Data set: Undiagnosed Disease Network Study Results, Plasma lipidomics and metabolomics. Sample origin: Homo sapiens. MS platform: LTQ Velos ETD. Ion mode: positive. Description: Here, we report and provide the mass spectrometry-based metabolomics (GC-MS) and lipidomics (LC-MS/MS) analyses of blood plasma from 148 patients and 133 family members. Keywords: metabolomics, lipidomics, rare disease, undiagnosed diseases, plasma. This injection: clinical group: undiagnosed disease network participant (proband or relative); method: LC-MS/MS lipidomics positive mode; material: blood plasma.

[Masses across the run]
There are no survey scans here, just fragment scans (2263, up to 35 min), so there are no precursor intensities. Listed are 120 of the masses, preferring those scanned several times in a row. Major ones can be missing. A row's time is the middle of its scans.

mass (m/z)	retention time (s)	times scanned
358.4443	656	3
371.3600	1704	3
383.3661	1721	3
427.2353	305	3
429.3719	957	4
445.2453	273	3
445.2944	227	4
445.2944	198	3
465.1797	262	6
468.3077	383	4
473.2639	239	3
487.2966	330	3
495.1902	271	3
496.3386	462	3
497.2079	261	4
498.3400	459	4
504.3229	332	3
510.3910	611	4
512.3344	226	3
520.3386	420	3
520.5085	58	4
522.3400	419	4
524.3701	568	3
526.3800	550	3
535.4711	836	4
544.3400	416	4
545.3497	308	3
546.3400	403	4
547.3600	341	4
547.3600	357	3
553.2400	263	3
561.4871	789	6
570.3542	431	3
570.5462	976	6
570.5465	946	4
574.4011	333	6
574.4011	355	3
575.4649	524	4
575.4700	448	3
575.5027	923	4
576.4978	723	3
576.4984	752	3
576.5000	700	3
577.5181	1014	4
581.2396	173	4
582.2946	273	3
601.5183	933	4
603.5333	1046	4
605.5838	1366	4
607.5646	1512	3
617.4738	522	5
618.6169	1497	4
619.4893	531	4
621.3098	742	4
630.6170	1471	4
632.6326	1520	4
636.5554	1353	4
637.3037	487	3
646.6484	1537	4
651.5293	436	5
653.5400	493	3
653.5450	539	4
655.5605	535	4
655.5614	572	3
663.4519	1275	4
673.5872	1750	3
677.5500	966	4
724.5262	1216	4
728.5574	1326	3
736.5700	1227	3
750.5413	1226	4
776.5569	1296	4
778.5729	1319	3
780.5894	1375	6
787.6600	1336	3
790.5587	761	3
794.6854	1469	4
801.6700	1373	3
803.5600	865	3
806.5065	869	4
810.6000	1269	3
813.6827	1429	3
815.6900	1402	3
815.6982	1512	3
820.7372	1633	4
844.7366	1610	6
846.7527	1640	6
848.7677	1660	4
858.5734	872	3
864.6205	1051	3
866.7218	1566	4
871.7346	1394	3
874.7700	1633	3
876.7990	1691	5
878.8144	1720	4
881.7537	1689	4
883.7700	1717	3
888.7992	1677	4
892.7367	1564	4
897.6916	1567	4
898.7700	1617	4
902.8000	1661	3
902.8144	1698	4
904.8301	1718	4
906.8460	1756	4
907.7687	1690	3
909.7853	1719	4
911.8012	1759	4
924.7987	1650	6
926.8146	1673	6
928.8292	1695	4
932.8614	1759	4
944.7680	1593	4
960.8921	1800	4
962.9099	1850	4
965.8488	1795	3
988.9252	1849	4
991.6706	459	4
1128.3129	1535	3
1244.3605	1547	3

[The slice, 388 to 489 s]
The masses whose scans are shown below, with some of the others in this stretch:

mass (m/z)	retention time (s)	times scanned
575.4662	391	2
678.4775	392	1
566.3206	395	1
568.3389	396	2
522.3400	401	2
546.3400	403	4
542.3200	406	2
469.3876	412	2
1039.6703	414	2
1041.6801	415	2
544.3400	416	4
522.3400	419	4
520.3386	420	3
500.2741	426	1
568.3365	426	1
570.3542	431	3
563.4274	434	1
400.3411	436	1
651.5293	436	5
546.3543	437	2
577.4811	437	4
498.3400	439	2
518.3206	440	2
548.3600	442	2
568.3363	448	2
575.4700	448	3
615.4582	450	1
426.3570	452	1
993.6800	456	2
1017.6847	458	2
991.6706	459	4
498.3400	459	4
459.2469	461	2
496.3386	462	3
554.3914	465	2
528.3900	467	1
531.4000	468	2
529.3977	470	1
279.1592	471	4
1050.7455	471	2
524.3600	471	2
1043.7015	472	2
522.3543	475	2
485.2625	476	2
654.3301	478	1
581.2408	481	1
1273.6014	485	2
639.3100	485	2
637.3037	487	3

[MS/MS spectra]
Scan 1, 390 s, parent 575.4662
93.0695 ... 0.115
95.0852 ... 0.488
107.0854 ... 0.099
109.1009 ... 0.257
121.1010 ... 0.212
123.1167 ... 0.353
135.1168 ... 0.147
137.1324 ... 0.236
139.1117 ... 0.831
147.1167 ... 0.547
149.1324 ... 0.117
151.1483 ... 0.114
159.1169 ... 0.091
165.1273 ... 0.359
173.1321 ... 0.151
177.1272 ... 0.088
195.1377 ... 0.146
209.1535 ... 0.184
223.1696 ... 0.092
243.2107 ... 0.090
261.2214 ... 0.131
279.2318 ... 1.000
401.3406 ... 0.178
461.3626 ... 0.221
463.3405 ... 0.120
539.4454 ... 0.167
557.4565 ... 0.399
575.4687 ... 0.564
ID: Tentative composition C36H63O5+.
Peak assignments:
  575.4687 C36H63O5+ precursor
  557.4565 C36H61O4+
  539.4454 C36H59O3+
  463.3405 C28H47O5+
  461.3626 C29H49O4+
  401.3406 C27H45O2+
  279.2318 C18H31O2+
  261.2214 C18H29O+
  243.2107 C18H27+
  223.1696 C14H23O2+
  209.1535 C13H21O2+
  195.1377 C12H19O2+
  177.1272 C12H17O+
  173.1321 C13H17+
  165.1273 C11H17O+
  159.1169 C12H15+
  151.1483 C11H19+
  149.1324 C11H17+
  147.1167 C11H15+
  139.1117 C9H15O+
  137.1324 C10H17+
  135.1168 C10H15+
  123.1167 C9H15+
  121.1010 C9H13+
  109.1009 C8H13+
  107.0854 C8H11+
  95.0852 C7H11+
  93.0695 C7H9+

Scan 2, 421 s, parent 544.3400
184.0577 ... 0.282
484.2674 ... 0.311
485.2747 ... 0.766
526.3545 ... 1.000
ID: Composition C28H51NO7P+; not identified further. This scan alone may not settle the call. Much of the strong signal is not assigned to this ion.

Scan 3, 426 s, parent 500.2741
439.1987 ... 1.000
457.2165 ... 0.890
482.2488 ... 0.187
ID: Composition C23H44NNaO7P+; not identified further. This scan alone may not settle the call. Much of the strong signal is not assigned to this ion.

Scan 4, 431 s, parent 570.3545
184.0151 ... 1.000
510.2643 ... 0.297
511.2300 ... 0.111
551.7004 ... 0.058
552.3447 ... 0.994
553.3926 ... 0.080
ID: Likely the lipid LPC 22:5 (C30H52NO7P, [M+H]+). This scan alone may not settle the call.
Peak assignments:
  552.3447 C30H51NO6P+
  184.0151 C7H7NO3P+

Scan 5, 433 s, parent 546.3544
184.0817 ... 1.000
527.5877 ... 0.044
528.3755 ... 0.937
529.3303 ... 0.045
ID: Tentative composition C28H53NO7P+. This scan alone may not settle the call.

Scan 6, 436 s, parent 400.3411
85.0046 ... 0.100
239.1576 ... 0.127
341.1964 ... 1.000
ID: Composition C23H46NO4+; not identified further. This scan alone may not settle the call. Much of the strong signal is not assigned to this ion.

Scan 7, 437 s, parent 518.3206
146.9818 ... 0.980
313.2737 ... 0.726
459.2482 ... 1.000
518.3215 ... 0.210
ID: Tentatively the lipid LPC 16:0 (C24H50NO7P, [M+Na]+).
Peak assignments:
  518.3215 C24H50NNaO7P+ precursor
  459.2482 C21H41NaO7P+
  313.2737 C19H37O3+
  146.9818 C2H5NaO4P+

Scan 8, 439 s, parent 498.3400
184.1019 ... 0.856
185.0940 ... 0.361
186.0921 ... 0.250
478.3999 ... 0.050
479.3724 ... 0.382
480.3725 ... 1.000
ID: Tentative composition C27H48NO7+. This scan alone may not settle the call. Much of the strong signal is not assigned to this ion.

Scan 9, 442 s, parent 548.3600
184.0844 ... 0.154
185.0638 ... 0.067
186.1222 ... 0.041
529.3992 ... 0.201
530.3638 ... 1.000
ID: Tentative composition C28H53NO7P+. What was isolated is the M+2 isotope of that ion.

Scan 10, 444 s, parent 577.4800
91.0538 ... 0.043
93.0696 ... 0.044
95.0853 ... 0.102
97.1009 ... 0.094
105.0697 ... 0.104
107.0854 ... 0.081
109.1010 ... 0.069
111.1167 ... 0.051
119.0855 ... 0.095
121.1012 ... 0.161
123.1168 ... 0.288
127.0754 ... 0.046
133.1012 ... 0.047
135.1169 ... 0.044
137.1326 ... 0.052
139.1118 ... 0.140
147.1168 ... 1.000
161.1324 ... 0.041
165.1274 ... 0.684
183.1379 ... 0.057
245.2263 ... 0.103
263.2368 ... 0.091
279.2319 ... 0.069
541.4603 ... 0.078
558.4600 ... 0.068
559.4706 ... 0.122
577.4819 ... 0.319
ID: Tentative composition C36H65O5+. This scan alone may not settle the call.
Peak assignments:
  577.4819 C36H65O5+ precursor
  559.4706 C36H63O4+
  541.4603 C36H61O3+
  279.2319 C18H31O2+
  263.2368 C18H31O+
  245.2263 C18H29+
  183.1379 C11H19O2+
  165.1274 C11H17O+
  161.1324 C12H17+
  147.1168 C11H15+
  139.1118 C9H15O+
  137.1326 C10H17+
  135.1169 C10H15+
  133.1012 C10H13+
  127.0754 C7H11O2+
  123.1168 C9H15+
  121.1012 C9H13+
  119.0855 C9H11+
  111.1167 C8H15+
  109.1010 C8H13+
  107.0854 C8H11+
  105.0697 C8H9+
  97.1009 C7H13+
  95.0853 C7H11+
  93.0696 C7H9+
  91.0538 C7H7+

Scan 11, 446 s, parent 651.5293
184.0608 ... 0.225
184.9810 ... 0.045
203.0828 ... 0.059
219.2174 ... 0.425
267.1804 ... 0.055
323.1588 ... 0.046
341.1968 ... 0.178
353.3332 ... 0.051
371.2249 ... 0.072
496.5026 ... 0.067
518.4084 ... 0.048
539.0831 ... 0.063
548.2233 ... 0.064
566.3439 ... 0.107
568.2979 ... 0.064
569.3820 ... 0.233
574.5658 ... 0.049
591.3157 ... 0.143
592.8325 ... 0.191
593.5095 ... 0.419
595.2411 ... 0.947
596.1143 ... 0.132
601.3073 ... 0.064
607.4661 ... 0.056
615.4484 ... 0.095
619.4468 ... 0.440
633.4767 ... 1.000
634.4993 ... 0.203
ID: Tentative composition C38H71N2O6+. Much of the strong signal is not assigned to this ion.

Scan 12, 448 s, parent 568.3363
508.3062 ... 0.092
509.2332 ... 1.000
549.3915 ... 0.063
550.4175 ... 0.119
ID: Composition C28H52NNaO7P+; not identified further. This scan alone may not settle the call. Much of the strong signal is not assigned to this ion.

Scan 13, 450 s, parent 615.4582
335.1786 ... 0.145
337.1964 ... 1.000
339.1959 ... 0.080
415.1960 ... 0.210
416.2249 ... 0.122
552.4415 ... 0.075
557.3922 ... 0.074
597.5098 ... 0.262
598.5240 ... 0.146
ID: Tentative composition C36H64NaO6+. This scan alone may not settle the call.

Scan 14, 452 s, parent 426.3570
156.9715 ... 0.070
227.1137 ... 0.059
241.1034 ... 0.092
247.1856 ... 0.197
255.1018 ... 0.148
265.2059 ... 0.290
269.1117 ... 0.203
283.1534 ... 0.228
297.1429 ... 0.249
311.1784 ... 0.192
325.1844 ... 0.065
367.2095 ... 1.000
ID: Tentative composition C25H48NO4+. This scan alone may not settle the call. Much of the strong signal is not assigned to this ion.

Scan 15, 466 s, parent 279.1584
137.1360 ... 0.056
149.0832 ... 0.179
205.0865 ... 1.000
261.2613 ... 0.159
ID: Tentative composition C16H23O4+.
Peak assignments:
  205.0865 C12H13O3+

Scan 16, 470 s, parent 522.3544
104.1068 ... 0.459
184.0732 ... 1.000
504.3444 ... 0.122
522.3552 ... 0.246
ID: LPC 18:1, C26H52NO7P, [M+H]+; lysophosphatidylcholine by its class-specific fragments.
Peak assignments:
  522.3552 C26H53NO7P+ precursor
  504.3444 C26H51NO6P+
  184.0732 C5H15NO4P+
  104.1068 C5H14NO+

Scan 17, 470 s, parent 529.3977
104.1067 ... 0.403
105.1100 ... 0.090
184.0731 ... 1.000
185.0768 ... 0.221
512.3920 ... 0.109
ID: By mass alone: 104.1067 C5H14NO+. Commonly read as 104.1067 (choline), though other structures fit. Ranked ion formulas (unconfirmed): C25H58N2O7P+, score 0.09.

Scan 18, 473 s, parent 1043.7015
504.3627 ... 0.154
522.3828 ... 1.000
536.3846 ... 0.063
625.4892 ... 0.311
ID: Appears at about the same time as scan 16, and together they fit one molecule, C26H52NO7P, as [M+H]+ there and [2M+H]+ here. So this ion is probably C52H105N2O14P2+.

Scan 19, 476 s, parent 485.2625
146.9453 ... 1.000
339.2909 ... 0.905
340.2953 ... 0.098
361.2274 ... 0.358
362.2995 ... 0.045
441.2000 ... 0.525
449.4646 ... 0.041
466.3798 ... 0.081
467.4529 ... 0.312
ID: C23H43NaO7P+; most likely C23H43O7P as [M+Na]+. No structure assigned. This scan alone may not settle the call.
Possible structures for C23H43O7P [M+Na]+ (probability):
  CCCCCCCCC=CCCCCCCCC(=O)OCC(O)COP1(=O)OCCO1 (in silico) (14%)
  C=COP(=O)(O)OCC(O)COC(=O)CCCCCCCC=CCCCCCCCC (in silico) (3%)
  other (83%)
Peak assignments:
  441.2000 C20H35NaO7P+
  146.9453 CHNaO5P+

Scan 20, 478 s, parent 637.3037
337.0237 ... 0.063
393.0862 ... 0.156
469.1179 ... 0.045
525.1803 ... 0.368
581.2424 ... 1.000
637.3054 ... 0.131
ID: Tentative composition C33H51O8P2+. This ion alone may not settle the call.
Peak assignments:
  637.3054 C33H51O8P2+ precursor
  581.2424 C29H43O8P2+
  525.1803 C25H35O8P2+
  469.1179 C21H27O8P2+
  393.0862 C15H23O8P2+
  337.0237 C11H15O8P2+

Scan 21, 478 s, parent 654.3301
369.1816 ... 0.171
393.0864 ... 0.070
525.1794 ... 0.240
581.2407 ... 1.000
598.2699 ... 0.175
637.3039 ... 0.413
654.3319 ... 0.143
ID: Tentative composition C33H54NO8P2+.
Possible structures for C33H50O8P2 [M+NH4]+ (probability):
  CC(C)(C)c1ccc(OP2(=O)OCC3(CO2)COP(=O)(Oc2ccc(C(C)(C)C)cc2C(C)(C)C)OC3)c(C(C)(C)C)c1 (33%)
  other (67%)
Peak assignments:
  654.3319 C33H54NO8P2+ precursor
  637.3039 C33H51O8P2+
  598.2699 C29H46NO8P2+
  581.2407 C29H43O8P2+
  525.1794 C25H35O8P2+
  393.0864 C15H23O8P2+
  369.1816 C19H30O5P+

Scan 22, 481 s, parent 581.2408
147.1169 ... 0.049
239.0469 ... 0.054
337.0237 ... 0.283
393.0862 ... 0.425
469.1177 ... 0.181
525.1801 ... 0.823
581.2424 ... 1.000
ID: Losses from the precursor: C4H8 to 525.1801. By mass alone: 147.1169 C11H15+. Ranked ion formulas (unconfirmed): C23H42NaO15+, score 0.29; C29H43O8P2+, score 0.21.

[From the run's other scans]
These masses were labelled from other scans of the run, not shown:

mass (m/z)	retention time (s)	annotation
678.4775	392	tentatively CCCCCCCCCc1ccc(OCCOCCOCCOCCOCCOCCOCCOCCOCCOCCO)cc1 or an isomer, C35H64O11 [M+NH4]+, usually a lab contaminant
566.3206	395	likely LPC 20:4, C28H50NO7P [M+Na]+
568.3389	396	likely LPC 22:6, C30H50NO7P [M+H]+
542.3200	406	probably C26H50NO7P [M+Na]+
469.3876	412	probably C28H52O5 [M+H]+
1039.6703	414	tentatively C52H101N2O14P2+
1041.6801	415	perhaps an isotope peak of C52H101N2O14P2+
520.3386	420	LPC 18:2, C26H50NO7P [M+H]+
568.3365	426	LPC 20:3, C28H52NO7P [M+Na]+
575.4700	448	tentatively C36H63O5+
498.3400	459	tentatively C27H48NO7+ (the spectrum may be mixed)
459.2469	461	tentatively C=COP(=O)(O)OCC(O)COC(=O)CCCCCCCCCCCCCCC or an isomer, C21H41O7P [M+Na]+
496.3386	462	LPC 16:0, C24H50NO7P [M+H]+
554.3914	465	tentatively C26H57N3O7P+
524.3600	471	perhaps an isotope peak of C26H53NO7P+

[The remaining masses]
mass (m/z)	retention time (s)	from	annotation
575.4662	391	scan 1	tentatively C36H63O5+
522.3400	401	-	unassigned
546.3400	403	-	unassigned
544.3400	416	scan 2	probably C28H51NO7P+ (the spectrum may be mixed)
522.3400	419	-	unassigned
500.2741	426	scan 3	probably C23H44NNaO7P+ (the spectrum may be mixed)
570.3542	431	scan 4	likely LPC 22:5, C30H52NO7P [M+H]+
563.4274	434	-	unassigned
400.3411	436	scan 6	probably C23H46NO4+ (the spectrum may be mixed)
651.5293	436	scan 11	tentatively C38H71N2O6+ (the spectrum may be mixed)
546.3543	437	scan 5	tentatively C28H53NO7P+
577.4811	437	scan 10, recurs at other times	tentatively C36H65O5+ (perhaps background, or a peak's tail)
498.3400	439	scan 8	tentatively C27H48NO7+ (the spectrum may be mixed)
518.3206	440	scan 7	tentatively LPC 16:0, C24H50NO7P [M+Na]+
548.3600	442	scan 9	perhaps an isotope peak of C28H53NO7P+
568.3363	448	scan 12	probably C28H52NNaO7P+ (the spectrum may be mixed)
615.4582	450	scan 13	tentatively C36H64NaO6+
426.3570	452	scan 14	tentatively C25H48NO4+ (the spectrum may be mixed)
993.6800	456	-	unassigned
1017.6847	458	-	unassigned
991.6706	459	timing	probably [2M+H]+ of the molecule that gives 496.3386 (LPC 16:0)
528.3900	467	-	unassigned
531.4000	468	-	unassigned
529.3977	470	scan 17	unassigned
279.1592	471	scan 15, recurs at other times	tentatively C16H23O4+ (perhaps background, or a peak's tail)
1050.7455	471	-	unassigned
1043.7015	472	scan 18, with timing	probably [2M+H]+ of the molecule that gives 522.3543 (LPC 18:1)
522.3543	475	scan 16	LPC 18:1, C26H52NO7P [M+H]+
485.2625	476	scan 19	probably C23H43O7P [M+Na]+
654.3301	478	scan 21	tentatively C33H54NO8P2+
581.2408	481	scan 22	unassigned
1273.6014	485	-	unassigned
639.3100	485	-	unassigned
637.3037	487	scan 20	tentatively C33H51O8P2+

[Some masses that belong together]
- At 462 s, 2 masses probably come from one molecule, LPC 16:0 (C24H50NO7P): 496.3386 [M+H]+ and 991.6706 [2M+H]+.
- At 475 s, 2 masses probably come from one molecule, LPC 18:1 (C26H52NO7P): 522.3543 [M+H]+ and 1043.7015 [2M+H]+.